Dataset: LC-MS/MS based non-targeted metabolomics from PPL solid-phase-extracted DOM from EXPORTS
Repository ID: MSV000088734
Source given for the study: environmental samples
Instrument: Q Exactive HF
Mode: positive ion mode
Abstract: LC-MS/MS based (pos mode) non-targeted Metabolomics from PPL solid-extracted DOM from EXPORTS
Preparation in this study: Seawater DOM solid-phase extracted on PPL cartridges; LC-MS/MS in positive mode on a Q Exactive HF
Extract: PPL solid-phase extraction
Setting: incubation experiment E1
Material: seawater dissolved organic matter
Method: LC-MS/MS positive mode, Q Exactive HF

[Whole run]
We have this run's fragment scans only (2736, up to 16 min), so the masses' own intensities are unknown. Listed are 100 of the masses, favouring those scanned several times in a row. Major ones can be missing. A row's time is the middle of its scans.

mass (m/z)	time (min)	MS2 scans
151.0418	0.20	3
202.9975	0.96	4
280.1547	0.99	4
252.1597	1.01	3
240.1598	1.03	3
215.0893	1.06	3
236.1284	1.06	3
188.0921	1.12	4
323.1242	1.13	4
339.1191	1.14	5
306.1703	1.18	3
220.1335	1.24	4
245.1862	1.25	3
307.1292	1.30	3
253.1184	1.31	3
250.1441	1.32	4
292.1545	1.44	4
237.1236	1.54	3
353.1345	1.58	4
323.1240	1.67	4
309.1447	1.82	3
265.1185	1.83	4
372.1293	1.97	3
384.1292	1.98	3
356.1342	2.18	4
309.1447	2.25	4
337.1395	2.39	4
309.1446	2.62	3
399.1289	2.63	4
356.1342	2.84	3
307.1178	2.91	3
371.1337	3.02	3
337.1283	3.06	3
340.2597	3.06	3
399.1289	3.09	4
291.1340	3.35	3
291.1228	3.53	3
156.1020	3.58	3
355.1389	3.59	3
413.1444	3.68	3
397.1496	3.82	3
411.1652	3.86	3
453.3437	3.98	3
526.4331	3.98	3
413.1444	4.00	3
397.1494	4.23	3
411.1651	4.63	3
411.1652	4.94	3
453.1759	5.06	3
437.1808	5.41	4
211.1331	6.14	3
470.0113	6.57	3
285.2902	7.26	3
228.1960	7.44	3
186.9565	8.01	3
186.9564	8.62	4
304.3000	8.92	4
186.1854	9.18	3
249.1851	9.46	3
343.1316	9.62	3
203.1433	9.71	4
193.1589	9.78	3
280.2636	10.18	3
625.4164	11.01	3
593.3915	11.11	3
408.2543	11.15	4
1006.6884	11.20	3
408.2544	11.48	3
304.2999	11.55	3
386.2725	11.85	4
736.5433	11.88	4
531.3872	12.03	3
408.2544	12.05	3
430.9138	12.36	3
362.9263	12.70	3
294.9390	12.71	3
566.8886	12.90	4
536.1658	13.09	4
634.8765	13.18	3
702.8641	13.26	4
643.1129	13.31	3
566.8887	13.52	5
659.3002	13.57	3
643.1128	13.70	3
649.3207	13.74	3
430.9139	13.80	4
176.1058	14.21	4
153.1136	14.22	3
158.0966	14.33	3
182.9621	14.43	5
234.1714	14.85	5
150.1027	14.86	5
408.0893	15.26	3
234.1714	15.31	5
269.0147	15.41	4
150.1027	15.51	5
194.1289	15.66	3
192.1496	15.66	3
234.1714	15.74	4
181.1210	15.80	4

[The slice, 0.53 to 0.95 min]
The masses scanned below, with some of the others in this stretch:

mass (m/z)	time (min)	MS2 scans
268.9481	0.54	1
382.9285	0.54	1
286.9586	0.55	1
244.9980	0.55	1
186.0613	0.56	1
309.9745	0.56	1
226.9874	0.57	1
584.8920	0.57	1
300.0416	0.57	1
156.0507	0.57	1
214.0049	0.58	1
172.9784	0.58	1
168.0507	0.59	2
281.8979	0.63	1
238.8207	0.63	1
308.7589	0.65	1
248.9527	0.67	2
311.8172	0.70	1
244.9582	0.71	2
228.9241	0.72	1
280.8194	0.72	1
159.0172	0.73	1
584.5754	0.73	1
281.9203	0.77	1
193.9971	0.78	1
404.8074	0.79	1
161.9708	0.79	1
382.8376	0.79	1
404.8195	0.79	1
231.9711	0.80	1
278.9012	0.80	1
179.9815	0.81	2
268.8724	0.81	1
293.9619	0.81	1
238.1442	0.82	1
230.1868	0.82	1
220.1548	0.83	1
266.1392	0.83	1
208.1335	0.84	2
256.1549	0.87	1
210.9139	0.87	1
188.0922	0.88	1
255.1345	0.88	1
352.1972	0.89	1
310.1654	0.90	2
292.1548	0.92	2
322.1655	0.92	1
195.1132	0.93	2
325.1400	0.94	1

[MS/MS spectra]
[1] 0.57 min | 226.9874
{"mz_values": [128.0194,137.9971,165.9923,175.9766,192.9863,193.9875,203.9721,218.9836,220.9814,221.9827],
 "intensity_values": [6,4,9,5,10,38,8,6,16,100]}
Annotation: Reads as inorganic or metal-containing ion. Confidence 0.80.

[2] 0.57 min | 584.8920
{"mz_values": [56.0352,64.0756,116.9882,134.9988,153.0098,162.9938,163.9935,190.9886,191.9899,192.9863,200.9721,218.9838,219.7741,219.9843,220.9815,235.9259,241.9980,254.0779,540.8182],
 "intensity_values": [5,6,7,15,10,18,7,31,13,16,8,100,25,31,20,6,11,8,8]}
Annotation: Reads as inorganic or metal-containing ion. Confidence 0.80.

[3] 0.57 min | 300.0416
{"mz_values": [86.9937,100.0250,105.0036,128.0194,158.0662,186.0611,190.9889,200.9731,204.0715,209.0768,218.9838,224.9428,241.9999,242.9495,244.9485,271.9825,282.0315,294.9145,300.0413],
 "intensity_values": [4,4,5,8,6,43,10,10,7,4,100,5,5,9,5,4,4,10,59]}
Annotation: Reads as inorganic or metal-containing ion. A better scan would help confirm this. Confidence 0.78.

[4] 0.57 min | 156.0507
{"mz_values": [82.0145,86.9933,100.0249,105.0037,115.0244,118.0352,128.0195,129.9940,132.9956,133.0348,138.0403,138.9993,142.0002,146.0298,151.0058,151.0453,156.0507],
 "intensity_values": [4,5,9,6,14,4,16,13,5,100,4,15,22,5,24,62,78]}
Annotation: Reads as magnesium adduct ion (MgC5H10NO3+). A better scan would help confirm this. Confidence 0.71.

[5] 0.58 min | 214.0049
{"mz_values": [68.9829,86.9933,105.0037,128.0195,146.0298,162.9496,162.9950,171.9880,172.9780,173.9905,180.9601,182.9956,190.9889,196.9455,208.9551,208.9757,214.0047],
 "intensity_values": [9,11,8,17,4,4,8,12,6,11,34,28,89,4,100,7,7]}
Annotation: Reads as inorganic or metal-containing ion. A better scan would help confirm this. Confidence 0.78.

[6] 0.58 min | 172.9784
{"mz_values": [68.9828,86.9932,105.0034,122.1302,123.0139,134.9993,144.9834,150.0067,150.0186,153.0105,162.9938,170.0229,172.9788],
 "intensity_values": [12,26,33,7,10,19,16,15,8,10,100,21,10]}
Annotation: Losses from the precursor: CO to 144.9834.

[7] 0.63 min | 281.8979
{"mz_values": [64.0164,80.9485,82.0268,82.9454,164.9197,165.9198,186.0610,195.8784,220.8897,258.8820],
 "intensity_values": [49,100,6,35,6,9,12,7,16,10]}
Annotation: Reads as inorganic or metal-containing ion. Confidence 0.80.

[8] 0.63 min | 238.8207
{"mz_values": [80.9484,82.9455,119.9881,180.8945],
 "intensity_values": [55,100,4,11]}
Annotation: Reads as inorganic or metal-containing ion. Confidence 0.80.

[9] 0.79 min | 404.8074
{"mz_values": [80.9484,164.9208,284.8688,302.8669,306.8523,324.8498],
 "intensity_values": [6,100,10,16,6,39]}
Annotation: Reads as inorganic or metal-containing ion. Confidence 0.80.

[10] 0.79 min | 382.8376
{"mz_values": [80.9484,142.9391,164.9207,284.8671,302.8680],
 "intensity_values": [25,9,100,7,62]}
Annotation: Reads as inorganic or metal-containing ion. Confidence 0.80.

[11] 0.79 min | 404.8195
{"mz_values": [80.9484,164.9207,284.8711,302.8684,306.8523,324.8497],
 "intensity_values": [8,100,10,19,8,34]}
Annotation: Reads as inorganic or metal-containing ion. Confidence 0.80.

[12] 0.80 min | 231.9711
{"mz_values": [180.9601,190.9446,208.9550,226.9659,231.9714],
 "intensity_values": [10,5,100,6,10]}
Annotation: Reads as inorganic or metal-containing ion. Confidence 0.80.

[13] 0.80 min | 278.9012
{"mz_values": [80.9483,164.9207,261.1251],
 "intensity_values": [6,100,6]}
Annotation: Reads as inorganic or metal-containing ion. A better scan would help confirm this. Confidence 0.78.

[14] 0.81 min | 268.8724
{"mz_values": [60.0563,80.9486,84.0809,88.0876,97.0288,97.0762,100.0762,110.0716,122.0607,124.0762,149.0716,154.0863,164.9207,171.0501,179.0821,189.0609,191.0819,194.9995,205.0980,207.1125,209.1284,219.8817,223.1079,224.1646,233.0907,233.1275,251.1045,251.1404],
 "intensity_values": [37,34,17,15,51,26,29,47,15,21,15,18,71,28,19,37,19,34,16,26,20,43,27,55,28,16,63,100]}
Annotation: Reads as inorganic or metal-containing ion. A better scan would help confirm this. Confidence 0.78.

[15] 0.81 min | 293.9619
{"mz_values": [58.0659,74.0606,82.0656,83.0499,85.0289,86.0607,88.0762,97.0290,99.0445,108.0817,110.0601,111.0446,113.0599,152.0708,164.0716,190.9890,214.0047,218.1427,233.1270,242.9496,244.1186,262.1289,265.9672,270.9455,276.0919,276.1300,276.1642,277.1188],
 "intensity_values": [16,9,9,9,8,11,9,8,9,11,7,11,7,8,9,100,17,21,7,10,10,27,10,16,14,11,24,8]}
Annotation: Reads as inorganic or metal-containing ion. A better scan would help confirm this. Confidence 0.78.

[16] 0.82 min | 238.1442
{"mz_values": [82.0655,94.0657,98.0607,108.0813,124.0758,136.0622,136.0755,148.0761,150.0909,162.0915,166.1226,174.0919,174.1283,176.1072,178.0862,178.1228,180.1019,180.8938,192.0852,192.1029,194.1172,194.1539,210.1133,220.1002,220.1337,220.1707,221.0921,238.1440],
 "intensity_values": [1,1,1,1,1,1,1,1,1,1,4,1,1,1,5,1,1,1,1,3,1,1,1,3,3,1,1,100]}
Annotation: Ion formula C13H20NO3+; adduct and structure open. Confidence 0.93.
Peak assignments:
  m/z 82.0655 C5H8N+ (loss of C8H12O3)
  m/z 94.0657 C6H8N+ (loss of C7H12O3)
  m/z 98.0607 C5H8NO+ (loss of C8H12O2)
  m/z 108.0813 C7H10N+ (loss of C6H10O3)
  m/z 124.0758 C7H10NO+ (loss of C6H10O2)
  m/z 136.0755 C8H10NO+ (loss of C5H10O2)
  m/z 148.0761 C9H10NO+ (loss of C4H10O2)
  m/z 150.0909 C9H12NO+ (loss of C4H8O2)
  m/z 162.0915 C10H12NO+ (loss of C3H8O2)
  m/z 166.1226 C10H16NO+ (loss of C3H4O2)
  m/z 174.0919 C11H12NO+
  m/z 174.1283 C12H16N+ (loss of CH2O2 + H2O)
  m/z 176.1072 C11H14NO+ (loss of C2H6O2)
  m/z 178.0862 C10H12NO2+ (loss of C3H8O)
  m/z 178.1228 C11H16NO+ (loss of C2H4O2)
  m/z 180.1019 C10H14NO2+ (loss of C3H6O)
  m/z 192.1029 C11H14NO2+ (loss of C2H6O)
  m/z 194.1172 C11H16NO2+ (loss of C2H4O)
  m/z 194.1539 C12H20NO+ (loss of CO2)
  m/z 210.1133 C11H16NO3+ (loss of C2H4)
  m/z 220.1337 C13H18NO2+ (loss of H2O)
  m/z 238.1440 C13H20NO3+ precursor

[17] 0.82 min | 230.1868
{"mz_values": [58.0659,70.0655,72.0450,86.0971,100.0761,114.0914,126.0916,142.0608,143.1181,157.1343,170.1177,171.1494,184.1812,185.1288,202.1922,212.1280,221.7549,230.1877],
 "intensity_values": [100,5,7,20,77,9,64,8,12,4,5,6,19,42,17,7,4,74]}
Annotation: Ion C11H24N3O2+, likely [M+H]+ of C11H23N3O2; structure open. Confidence 0.75.
Peak assignments:
  m/z 58.0659 C3H8N+ (loss of C8H16N2O2)
  m/z 70.0655 C4H8N+ (loss of C7H16N2O2)
  m/z 72.0450 C3H6NO+ (loss of C8H18N2O)
  m/z 86.0971 C5H12N+ (loss of C6H12N2O2)
  m/z 100.0761 C5H10NO+ (loss of C6H14N2O)
  m/z 114.0914 C6H12NO+ (loss of C5H12N2O)
  m/z 126.0916 C7H12NO+ (loss of C4H12N2O)
  m/z 143.1181 C7H15N2O+ (loss of C4H9NO)
  m/z 157.1343 C8H17N2O+ (loss of C3H7NO)
  m/z 170.1177 C9H16NO2+ (loss of C2H8N2)
  m/z 171.1494 C9H19N2O+ (loss of C2H5NO)
  m/z 184.1812 C10H22N3+ (loss of CH2O2)
  m/z 185.1288 C9H17N2O2+ (loss of C2H7N)
  m/z 202.1922 C10H24N3O+ (loss of CO)
  m/z 230.1877 C11H24N3O2+ precursor

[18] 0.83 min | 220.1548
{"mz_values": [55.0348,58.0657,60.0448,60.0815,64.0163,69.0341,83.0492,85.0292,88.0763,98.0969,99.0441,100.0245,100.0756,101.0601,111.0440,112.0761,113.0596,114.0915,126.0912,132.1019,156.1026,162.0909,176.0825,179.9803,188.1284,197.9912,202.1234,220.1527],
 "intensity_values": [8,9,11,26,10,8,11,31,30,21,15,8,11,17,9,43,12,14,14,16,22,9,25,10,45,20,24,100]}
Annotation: Ion C10H22NO4+, likely [M+H]+ of C10H21NO4; structure open. Confidence 0.78.
Peak assignments:
  m/z 58.0657 C3H8N+ (loss of C7H14O4)
  m/z 60.0448 C2H6NO+ (loss of C8H16O3)
  m/z 60.0815 C3H10N+ (loss of C7H12O4)
  m/z 69.0341 C4H5O+
  m/z 83.0492 C5H7O+
  m/z 85.0292 C4H5O2+
  m/z 88.0763 C4H10NO+ (loss of C6H12O3)
  m/z 98.0969 C6H12N+ (loss of C4H10O4)
  m/z 99.0441 C5H7O2+
  m/z 100.0756 C5H10NO+ (loss of C5H12O3)
  m/z 101.0601 C5H9O2+ (loss of C5H13NO2)
  m/z 111.0440 C6H7O2+
  m/z 112.0761 C6H10NO+
  m/z 113.0596 C6H9O2+
  m/z 114.0915 C6H12NO+ (loss of C4H10O3)
  m/z 126.0912 C7H12NO+
  m/z 132.1019 C6H14NO2+ (loss of C4H8O2)
  m/z 156.1026 C8H14NO2+
  m/z 188.1284 C9H18NO3+ (loss of CH4O)
  m/z 220.1527 C10H22NO4+ precursor

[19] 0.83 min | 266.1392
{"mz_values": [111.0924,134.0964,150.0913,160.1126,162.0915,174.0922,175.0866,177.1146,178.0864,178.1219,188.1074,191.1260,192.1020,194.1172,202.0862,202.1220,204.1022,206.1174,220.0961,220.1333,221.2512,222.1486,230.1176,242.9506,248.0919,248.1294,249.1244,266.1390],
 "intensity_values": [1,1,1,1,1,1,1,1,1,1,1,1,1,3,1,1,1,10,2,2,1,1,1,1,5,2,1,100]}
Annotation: Ion formula C14H20NO4+; adduct and structure open. Confidence 0.96.
Peak assignments:
  m/z 134.0964 C9H12N+ (loss of C5H8O4)
  m/z 150.0913 C9H12NO+ (loss of C5H8O3)
  m/z 160.1126 C11H14N+ (loss of C3H6O4)
  m/z 162.0915 C10H12NO+ (loss of C4H8O3)
  m/z 174.0922 C11H12NO+ (loss of C3H8O3)
  m/z 178.0864 C10H12NO2+ (loss of C4H8O2)
  m/z 188.1074 C12H14NO+ (loss of C2H6O3)
  m/z 192.1020 C11H14NO2+ (loss of C3H6O2)
  m/z 194.1172 C11H16NO2+ (loss of C3H4O2)
  m/z 202.0862 C12H12NO2+
  m/z 204.1022 C12H14NO2+ (loss of C2H6O2)
  m/z 206.1174 C12H16NO2+ (loss of C2H4O2)
  m/z 220.1333 C13H18NO2+ (loss of CH2O2)
  m/z 222.1486 C13H20NO2+ (loss of CO2)
  m/z 230.1176 C14H16NO2+ (loss of 2 H2O)
  m/z 248.1294 C14H18NO3+ (loss of H2O)
  m/z 266.1390 C14H20NO4+ precursor

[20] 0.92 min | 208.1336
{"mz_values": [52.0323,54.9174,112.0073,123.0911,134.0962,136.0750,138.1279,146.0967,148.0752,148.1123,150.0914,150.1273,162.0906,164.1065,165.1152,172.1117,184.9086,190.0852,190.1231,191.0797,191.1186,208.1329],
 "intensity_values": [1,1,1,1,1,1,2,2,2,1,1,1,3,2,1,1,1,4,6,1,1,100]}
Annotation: Ion formula C12H18NO2+; adduct and structure open. Confidence 0.96.
Peak assignments:
  m/z 134.0962 C9H12N+ (loss of C3H6O2)
  m/z 138.1279 C9H16N+ (loss of C3H2O2)
  m/z 146.0967 C10H12N+ (loss of C2H6O2)
  m/z 148.0752 C9H10NO+ (loss of C3H8O)
  m/z 148.1123 C10H14N+ (loss of C2H4O2)
  m/z 150.0914 C9H12NO+ (loss of C3H6O)
  m/z 150.1273 C10H16N+ (loss of C2H2O2)
  m/z 164.1065 C10H14NO+ (loss of C2H4O)
  m/z 165.1152 C10H15NO+•
  m/z 172.1117 C12H14N+ (loss of 2 H2O)
  m/z 190.1231 C12H16NO+ (loss of H2O)
  m/z 208.1329 C12H18NO2+ precursor

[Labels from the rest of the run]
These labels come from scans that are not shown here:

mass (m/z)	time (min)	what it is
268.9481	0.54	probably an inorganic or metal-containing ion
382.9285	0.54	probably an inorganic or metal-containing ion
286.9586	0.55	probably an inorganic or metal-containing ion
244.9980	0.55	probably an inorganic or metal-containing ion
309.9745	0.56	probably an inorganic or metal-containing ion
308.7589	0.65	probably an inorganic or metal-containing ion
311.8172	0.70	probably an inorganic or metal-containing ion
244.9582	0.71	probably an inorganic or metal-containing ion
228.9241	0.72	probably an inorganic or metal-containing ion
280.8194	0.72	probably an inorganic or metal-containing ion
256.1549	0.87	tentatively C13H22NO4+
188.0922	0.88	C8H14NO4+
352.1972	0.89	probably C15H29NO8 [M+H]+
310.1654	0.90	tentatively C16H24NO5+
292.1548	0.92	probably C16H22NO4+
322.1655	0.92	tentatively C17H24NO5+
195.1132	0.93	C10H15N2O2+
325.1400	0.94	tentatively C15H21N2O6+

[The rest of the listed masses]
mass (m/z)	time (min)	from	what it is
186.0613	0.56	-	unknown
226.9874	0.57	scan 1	probably an inorganic or metal-containing ion
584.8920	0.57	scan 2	probably an inorganic or metal-containing ion
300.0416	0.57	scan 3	probably an inorganic or metal-containing ion
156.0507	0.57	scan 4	probably a magnesium adduct ion
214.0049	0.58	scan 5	probably an inorganic or metal-containing ion
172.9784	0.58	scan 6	unknown
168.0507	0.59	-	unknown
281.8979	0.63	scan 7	probably an inorganic or metal-containing ion
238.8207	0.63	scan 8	probably an inorganic or metal-containing ion
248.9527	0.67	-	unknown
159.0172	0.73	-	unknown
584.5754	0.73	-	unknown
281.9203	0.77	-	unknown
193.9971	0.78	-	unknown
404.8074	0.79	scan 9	probably an inorganic or metal-containing ion
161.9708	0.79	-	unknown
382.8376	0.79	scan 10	probably an inorganic or metal-containing ion
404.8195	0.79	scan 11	probably an inorganic or metal-containing ion
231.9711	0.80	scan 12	probably an inorganic or metal-containing ion
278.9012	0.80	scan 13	probably an inorganic or metal-containing ion
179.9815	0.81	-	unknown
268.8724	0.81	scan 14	probably an inorganic or metal-containing ion
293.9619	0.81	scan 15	probably an inorganic or metal-containing ion
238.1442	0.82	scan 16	C13H20NO3+
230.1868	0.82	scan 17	probably C11H23N3O2 [M+H]+
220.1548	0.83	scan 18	probably C10H21NO4 [M+H]+
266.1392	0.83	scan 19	C14H20NO4+
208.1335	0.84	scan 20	C12H18NO2+
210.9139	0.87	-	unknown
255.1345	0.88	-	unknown